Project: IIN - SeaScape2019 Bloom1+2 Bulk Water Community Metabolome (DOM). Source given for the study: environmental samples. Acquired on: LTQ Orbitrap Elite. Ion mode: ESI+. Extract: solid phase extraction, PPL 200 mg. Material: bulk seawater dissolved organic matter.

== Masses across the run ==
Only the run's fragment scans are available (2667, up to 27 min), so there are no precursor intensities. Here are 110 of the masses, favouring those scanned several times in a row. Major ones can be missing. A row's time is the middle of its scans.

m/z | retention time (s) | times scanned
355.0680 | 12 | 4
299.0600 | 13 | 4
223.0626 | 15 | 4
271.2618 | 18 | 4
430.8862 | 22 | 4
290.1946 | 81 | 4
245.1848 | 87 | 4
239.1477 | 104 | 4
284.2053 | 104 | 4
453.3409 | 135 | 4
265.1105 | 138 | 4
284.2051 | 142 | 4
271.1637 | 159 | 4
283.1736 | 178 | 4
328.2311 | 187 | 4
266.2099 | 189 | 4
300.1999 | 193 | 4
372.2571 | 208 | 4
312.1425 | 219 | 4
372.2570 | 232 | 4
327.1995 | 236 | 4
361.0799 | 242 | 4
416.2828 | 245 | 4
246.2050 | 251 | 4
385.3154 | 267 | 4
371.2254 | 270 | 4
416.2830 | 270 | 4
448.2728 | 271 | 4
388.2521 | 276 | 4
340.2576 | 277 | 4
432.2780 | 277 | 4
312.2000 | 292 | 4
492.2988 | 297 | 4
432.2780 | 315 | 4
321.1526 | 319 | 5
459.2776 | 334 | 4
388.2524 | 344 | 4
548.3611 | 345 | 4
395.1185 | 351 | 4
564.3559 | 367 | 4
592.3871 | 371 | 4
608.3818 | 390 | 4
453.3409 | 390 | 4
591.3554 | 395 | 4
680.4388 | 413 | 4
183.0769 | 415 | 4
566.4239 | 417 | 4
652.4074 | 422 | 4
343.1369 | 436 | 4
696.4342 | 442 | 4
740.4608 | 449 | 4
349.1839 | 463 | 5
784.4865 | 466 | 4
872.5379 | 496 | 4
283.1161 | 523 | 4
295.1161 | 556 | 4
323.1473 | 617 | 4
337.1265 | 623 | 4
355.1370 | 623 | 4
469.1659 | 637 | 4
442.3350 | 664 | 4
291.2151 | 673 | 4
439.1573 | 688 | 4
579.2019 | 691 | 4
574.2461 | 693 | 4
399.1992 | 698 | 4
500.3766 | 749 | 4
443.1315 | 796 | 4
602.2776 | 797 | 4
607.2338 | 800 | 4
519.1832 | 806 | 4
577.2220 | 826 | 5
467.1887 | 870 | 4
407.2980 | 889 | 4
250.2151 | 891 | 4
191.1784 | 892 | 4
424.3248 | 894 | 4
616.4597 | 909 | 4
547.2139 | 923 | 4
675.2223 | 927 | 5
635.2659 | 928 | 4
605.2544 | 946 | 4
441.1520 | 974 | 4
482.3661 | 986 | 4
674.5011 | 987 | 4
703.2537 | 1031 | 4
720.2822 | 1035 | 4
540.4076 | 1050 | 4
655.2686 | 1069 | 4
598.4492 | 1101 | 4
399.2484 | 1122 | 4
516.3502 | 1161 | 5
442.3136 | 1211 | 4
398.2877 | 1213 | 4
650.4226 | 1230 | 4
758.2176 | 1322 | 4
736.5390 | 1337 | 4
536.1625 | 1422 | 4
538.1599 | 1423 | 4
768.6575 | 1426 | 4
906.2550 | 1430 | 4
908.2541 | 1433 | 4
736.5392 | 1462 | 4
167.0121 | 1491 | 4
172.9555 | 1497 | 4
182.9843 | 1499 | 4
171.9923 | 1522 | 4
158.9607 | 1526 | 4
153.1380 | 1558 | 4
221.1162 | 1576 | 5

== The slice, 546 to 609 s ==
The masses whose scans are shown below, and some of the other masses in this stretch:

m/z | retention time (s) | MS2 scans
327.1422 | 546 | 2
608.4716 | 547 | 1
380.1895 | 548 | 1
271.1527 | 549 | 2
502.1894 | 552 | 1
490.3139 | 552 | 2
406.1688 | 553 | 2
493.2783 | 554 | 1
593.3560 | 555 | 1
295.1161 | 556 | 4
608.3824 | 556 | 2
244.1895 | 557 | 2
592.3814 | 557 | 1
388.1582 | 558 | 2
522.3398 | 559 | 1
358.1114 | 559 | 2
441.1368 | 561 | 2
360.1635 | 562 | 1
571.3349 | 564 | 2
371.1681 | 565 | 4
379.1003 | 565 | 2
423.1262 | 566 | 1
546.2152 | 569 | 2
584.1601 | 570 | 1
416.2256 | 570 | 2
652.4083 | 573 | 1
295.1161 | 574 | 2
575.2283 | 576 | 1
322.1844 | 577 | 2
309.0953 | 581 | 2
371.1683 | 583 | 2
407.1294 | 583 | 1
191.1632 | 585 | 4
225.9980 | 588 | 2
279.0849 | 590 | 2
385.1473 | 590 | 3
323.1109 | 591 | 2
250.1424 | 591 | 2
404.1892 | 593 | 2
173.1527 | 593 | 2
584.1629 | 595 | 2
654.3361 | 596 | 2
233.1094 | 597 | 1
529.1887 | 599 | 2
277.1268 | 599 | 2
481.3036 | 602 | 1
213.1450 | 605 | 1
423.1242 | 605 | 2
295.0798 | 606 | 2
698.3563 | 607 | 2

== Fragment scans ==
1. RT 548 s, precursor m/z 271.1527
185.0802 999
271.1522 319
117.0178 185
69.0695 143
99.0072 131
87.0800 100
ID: Ion formula probably C14H23O5+. Estimated probability 0.57.
Peak assignments: 271.1522: C14H23O5+ precursor; 185.0802: C9H13O4+ (loss of C5H10O); 117.0178: C4H5O4+ (loss of C10H18O); 99.0072: C4H3O3+ (loss of C10H20O2); 87.0800: C5H11O+ (loss of C9H12O4); 69.0695: C5H9+

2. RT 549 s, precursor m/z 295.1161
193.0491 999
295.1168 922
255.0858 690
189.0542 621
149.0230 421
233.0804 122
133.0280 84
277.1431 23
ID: Composition C15H19O6+; not identified further. Estimated probability 0.99. Likely class: Benzene and substituted derivatives.
Peak assignments: 295.1168: C15H19O6+ precursor; 255.0858: C12H15O6+ (loss of C3H4); 233.0804: C13H13O4+ (loss of C2H6O2); 193.0491: C10H9O4+ (loss of C5H10O2); 189.0542: C11H9O3+ (loss of C4H10O3); 149.0230: C8H5O3+ (loss of C7H14O3); 133.0280: C8H5O2+ (loss of C7H14O4)

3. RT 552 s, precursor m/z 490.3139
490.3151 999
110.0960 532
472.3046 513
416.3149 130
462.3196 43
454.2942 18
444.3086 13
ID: Composition C28H44NO6+; not identified further. Estimated probability 1.00.
Peak assignments: 490.3151: C28H44NO6+ precursor; 472.3046: C28H42NO5+ (loss of H2O); 462.3196: C27H44NO5+ (loss of CO); 416.3149: C26H42NO3+ (loss of C2H2O3); 110.0960: C7H12N+
Ranked candidates for C28H43NO6 [M+H]+: Borrelidin, CC1CC(C)CC(C)C(O)C(C#N)=CC=CCC(C2CCCC2C(=O)O)OC(=O)CC(O)C(C)C1 14%; none of these 86%

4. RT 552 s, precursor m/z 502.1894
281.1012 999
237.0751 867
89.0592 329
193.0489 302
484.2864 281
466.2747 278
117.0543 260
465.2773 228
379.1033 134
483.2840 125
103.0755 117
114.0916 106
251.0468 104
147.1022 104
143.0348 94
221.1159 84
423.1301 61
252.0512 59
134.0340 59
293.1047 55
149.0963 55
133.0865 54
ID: Likely formula C22H28O12 ([M+NH4]+, ion C22H32NO12+). Estimated probability 0.85.
Peak assignments: 281.1012: C14H17O6+; 237.0751: C12H13O5+; 221.1159: C13H17O3+; 193.0489: C10H9O4+; 149.0963: C10H13O+; 117.0543: C5H9O3+; 103.0755: C5H11O2+; 89.0592: C4H9O2+

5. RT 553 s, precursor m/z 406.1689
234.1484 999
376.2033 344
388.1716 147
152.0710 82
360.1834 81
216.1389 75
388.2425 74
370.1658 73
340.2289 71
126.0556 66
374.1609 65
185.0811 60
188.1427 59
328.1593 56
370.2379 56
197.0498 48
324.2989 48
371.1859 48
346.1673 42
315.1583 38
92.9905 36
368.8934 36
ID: Ion formula probably C17H28NO10+. Estimated probability 0.73.
Peak assignments: 234.1484: C14H20NO2+ (loss of C3H8O8); 188.1427: C13H18N+; 185.0811: C9H13O4+; 152.0710: C8H10NO2+

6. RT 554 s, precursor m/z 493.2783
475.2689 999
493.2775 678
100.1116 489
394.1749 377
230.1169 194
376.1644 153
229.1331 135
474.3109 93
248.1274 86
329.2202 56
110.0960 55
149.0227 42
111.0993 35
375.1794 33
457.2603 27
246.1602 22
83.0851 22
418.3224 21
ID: Likely formula C28H36N4O4 ([M+H]+, ion C28H37N4O4+). Estimated probability 0.93.
Peak assignments: 493.2775: C28H37N4O4+ precursor; 475.2689: C28H35N4O3+ (loss of H2O); 394.1749: C22H24N3O4+ (loss of C6H13N); 376.1644: C22H22N3O3+ (loss of C6H15NO); 329.2202: C20H29N2O2+ (loss of C8H8N2O2); 248.1274: C14H18NO3+; 230.1169: C14H16NO2+; 229.1331: C14H17N2O+; 149.0227: C8H5O3+; 110.0960: C7H12N+; 100.1116: C6H14N+
Ranked candidates for C28H36N4O4 [M+H]+: O=C1NCCCCCCNC(=O)c2cccc(c2)C(=O)NCCCCCCNC(=O)c2cccc1c2 15%; O=C1NCCCCCCNC(=O)c2ccc(cc2)C(=O)NCCCCCCNC(=O)c2ccc1cc2 6%; none of these 79%

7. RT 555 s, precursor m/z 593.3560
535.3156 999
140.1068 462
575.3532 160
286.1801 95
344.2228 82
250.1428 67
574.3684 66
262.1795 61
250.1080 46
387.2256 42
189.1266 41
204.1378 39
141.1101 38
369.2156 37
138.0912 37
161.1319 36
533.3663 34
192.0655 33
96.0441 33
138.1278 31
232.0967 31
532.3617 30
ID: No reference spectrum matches. Formula candidates: C35H49N2O6+, score 0.19. Fragments with one fitting formula: 140.1068 C8H14NO+.

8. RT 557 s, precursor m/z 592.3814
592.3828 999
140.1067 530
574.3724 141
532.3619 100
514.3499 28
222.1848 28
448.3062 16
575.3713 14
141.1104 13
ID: Composition C33H54NO8+; not identified further. Estimated probability 0.91.
Peak assignments: 592.3828: C33H54NO8+ precursor; 574.3724: C33H52NO7+ (loss of H2O); 532.3619: C31H50NO6+ (loss of C2H4O2); 514.3499: C31H48NO5+ (loss of C2H6O3); 222.1848: C14H24NO+; 140.1067: C8H14NO+

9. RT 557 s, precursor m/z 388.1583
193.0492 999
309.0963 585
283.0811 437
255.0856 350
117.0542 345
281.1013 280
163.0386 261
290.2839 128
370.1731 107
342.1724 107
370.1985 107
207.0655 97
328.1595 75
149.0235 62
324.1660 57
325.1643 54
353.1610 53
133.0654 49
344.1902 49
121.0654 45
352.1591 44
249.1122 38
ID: Likely formula C17H22O9 ([M+NH4]+, ion C17H26NO9+). Estimated probability 0.96.
Peak assignments: 309.0963: C15H17O7+; 283.0811: C13H15O7+ (loss of C4H11NO2); 281.1013: C14H17O6+ (loss of C3H9NO3); 255.0856: C12H15O6+ (loss of C5H11NO3); 193.0492: C10H9O4+ (loss of C7H17NO5); 163.0386: C9H7O3+; 149.0235: C8H5O3+; 121.0654: C8H9O+; 117.0542: C5H9O3+

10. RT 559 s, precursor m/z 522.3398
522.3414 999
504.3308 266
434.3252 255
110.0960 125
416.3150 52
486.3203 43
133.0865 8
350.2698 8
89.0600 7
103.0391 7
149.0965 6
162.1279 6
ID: Ion formula probably C29H48NO7+. Estimated probability 0.70.
Peak assignments: 522.3414: C29H48NO7+ precursor; 504.3308: C29H46NO6+ (loss of H2O); 486.3203: C29H44NO5+ (loss of 2 H2O); 434.3252: C26H44NO4+ (loss of C3H4O3); 416.3150: C26H42NO3+ (loss of C3H6O4); 110.0960: C7H12N+

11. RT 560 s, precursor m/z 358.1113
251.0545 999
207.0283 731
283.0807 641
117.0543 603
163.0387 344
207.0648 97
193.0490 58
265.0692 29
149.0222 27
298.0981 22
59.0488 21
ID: Composition C15H20NO9+; not identified further. Estimated probability 0.96.
Peak assignments: 283.0807: C13H15O7+ (loss of C2H5NO2); 251.0545: C12H11O6+ (loss of C3H9NO3); 207.0648: C11H11O4+ (loss of C4H9NO5); 207.0283: C10H7O5+ (loss of C5H13NO4); 193.0490: C10H9O4+ (loss of C5H11NO5); 163.0387: C9H7O3+ (loss of C6H13NO6); 117.0543: C5H9O3+

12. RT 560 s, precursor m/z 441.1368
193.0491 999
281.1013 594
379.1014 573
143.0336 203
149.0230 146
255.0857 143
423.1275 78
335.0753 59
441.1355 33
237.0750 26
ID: Composition C20H25O11+; not identified further. Estimated probability 0.97.
Peak assignments: 441.1355: C20H25O11+ precursor; 423.1275: C20H23O10+ (loss of H2O); 379.1014: C18H19O9+ (loss of C2H6O2); 335.0753: C16H15O8+ (loss of C4H10O3); 281.1013: C14H17O6+ (loss of C6H8O5); 255.0857: C12H15O6+ (loss of C8H10O5); 193.0491: C10H9O4+; 149.0230: C8H5O3+; 143.0336: C6H7O4+

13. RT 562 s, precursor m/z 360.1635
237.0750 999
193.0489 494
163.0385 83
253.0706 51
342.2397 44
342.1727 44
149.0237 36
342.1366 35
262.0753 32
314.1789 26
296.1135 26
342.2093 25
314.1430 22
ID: Likely formula C16H22O8 ([M+NH4]+, ion C16H26NO8+).

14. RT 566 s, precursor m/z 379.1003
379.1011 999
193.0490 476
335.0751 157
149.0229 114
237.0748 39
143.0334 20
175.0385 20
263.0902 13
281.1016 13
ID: Ion formula probably C18H19O9+. Estimated probability 0.76.
Peak assignments: 379.1011: C18H19O9+ precursor; 335.0751: C16H15O8+ (loss of C2H4O); 237.0748: C12H13O5+ (loss of C6H6O4); 193.0490: C10H9O4+ (loss of C8H10O5); 175.0385: C10H7O3+; 149.0229: C8H5O3+; 143.0334: C6H7O4+

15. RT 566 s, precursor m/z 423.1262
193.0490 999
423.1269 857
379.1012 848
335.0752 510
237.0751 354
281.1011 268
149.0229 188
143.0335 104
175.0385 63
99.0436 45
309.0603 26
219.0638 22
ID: Ion formula probably C20H23O10+. Estimated probability 0.76.
Peak assignments: 423.1269: C20H23O10+ precursor; 379.1012: C18H19O9+ (loss of C2H4O); 335.0752: C16H15O8+ (loss of C4H8O2); 281.1011: C14H17O6+ (loss of C6H6O4); 237.0751: C12H13O5+ (loss of C8H10O5); 193.0490: C10H9O4+; 175.0385: C10H7O3+; 149.0229: C8H5O3+; 143.0335: C6H7O4+; 99.0436: C5H7O2+

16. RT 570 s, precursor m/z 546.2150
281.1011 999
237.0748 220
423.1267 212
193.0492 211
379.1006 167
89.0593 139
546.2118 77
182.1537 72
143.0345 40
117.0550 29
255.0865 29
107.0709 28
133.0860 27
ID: Likely formula C24H32O13 ([M+NH4]+, ion C24H36NO13+). Estimated probability 0.93.
Peak assignments: 546.2118: C24H36NO13+ precursor; 281.1011: C14H17O6+; 237.0748: C12H13O5+; 193.0492: C10H9O4+; 182.1537: C11H20NO+; 89.0593: C4H9O2+

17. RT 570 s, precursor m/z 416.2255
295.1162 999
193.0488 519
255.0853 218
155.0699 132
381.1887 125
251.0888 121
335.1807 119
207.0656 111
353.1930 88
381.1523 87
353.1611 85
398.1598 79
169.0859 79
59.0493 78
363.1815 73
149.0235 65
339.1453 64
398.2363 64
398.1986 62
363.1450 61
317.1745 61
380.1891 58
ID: Likely formula C20H30O8 ([M+NH4]+, ion C20H34NO8+).

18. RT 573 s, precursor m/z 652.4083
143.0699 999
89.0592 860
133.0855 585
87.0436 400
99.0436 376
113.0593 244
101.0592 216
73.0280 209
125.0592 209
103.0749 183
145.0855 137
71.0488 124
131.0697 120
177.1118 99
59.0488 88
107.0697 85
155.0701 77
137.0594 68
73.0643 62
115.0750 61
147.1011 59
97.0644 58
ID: Tentatively HO-PEG14-OH, OCCOCCOCCOCCOCCOCCOCCOCCOCCOCCOCCOCCOCCOCCO or a related isomer (C28H58O15, [M+NH4]+). Estimated probability 0.51.
Peak assignments: 177.1118: C8H17O4+; 155.0701: C8H11O3+; 147.1011: C7H15O3+; 145.0855: C7H13O3+; 143.0699: C7H11O3+; 137.0594: C8H9O2+; 133.0855: C6H13O3+; 131.0697: C6H11O3+; 125.0592: C7H9O2+; 115.0750: C6H11O2+; 113.0593: C6H9O2+; 107.0697: C4H11O3+; 103.0749: C5H11O2+; 101.0592: C5H9O2+; 99.0436: C5H7O2+; 97.0644: C6H9O+; 89.0592: C4H9O2+; 87.0436: C4H7O2+; 73.0643: C4H9O+; 73.0280: C3H5O2+; 71.0488: C4H7O+; 59.0488: C3H7O+

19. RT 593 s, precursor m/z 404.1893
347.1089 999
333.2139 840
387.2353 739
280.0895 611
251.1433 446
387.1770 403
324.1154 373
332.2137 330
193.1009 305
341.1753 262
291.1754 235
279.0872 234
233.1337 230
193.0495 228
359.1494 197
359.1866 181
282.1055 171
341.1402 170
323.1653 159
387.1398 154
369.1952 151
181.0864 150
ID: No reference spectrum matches. Formula: undetermined.

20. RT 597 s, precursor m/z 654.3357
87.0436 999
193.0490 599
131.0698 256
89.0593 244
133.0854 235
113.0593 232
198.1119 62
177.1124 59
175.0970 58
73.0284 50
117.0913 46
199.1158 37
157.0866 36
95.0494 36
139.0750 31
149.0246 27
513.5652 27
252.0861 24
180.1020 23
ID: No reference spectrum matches. Formula: undetermined. Fragments with one fitting formula: 133.0854 C6H13O3+, 131.0698 C6H11O3+, 113.0593 C6H9O2+, 89.0593 C4H9O2+, 87.0436 C4H7O2+.

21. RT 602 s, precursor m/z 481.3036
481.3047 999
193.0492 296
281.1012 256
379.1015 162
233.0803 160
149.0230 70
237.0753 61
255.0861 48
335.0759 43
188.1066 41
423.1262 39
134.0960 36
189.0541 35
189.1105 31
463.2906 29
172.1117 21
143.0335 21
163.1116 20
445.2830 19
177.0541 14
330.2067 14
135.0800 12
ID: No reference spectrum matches. Formula: undetermined. Fragments with one fitting formula: 172.1117 C12H14N+, 163.1116 C11H15O+, 143.0335 C6H7O4+, 134.0960 C9H12N+.

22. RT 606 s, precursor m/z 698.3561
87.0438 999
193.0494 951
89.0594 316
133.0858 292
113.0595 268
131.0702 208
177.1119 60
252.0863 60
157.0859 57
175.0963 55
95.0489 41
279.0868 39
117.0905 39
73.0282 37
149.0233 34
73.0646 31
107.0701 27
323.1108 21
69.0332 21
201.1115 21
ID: Likely formula C31H52O16 ([M+NH4]+, ion C31H56NO16+). Estimated probability 0.89.
Peak assignments: 252.0863: C12H14NO5+; 193.0494: C10H9O4+; 177.1119: C8H17O4+; 175.0963: C8H15O4+; 157.0859: C8H13O3+; 133.0858: C6H13O3+; 131.0702: C6H11O3+; 113.0595: C6H9O2+; 95.0489: C6H7O+; 89.0594: C4H9O2+; 87.0438: C4H7O2+

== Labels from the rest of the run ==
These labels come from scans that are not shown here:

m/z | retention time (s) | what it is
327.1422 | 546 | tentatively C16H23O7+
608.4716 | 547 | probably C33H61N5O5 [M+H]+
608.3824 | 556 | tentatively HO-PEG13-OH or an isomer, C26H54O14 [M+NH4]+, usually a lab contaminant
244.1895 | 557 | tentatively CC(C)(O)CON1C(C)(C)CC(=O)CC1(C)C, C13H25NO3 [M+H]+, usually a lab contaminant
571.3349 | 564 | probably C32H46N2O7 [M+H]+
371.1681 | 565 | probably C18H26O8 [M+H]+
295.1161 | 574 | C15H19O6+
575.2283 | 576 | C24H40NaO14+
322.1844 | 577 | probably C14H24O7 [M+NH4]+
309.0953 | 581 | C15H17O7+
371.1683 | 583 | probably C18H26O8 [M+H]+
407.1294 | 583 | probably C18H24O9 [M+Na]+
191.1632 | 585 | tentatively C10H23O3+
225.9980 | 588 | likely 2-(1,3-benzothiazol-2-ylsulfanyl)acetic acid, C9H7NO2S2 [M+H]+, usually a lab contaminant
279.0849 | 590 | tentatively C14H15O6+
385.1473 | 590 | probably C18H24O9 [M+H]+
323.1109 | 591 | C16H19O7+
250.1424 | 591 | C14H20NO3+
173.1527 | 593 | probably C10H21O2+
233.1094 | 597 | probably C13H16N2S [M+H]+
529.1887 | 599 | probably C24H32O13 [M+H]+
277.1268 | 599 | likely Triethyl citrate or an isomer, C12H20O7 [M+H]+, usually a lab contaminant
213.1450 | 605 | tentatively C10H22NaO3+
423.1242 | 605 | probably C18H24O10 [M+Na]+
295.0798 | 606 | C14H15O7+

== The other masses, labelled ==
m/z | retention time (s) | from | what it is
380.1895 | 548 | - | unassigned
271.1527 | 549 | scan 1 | tentatively C14H23O5+
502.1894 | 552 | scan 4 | probably C22H28O12 [M+NH4]+
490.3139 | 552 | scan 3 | C28H44NO6+
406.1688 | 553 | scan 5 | tentatively C17H28NO10+
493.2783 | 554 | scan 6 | probably C28H36N4O4 [M+H]+
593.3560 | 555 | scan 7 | unassigned
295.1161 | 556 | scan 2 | C15H19O6+
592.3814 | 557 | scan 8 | C33H54NO8+
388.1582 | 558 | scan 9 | probably C17H22O9 [M+NH4]+
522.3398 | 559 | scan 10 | tentatively C29H48NO7+
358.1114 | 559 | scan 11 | C15H20NO9+
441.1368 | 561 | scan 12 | C20H25O11+
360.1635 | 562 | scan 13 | probably C16H22O8 [M+NH4]+
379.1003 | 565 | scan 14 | tentatively C18H19O9+
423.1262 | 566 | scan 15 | tentatively C20H23O10+
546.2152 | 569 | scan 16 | probably C24H32O13 [M+NH4]+
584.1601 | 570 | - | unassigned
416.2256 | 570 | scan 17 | probably C20H30O8 [M+NH4]+
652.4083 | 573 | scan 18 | tentatively HO-PEG14-OH or an isomer, C28H58O15 [M+NH4]+, usually a lab contaminant
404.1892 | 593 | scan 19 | unassigned
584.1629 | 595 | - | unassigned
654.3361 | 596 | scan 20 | unassigned
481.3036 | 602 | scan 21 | unassigned
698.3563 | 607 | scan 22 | probably C31H52O16 [M+NH4]+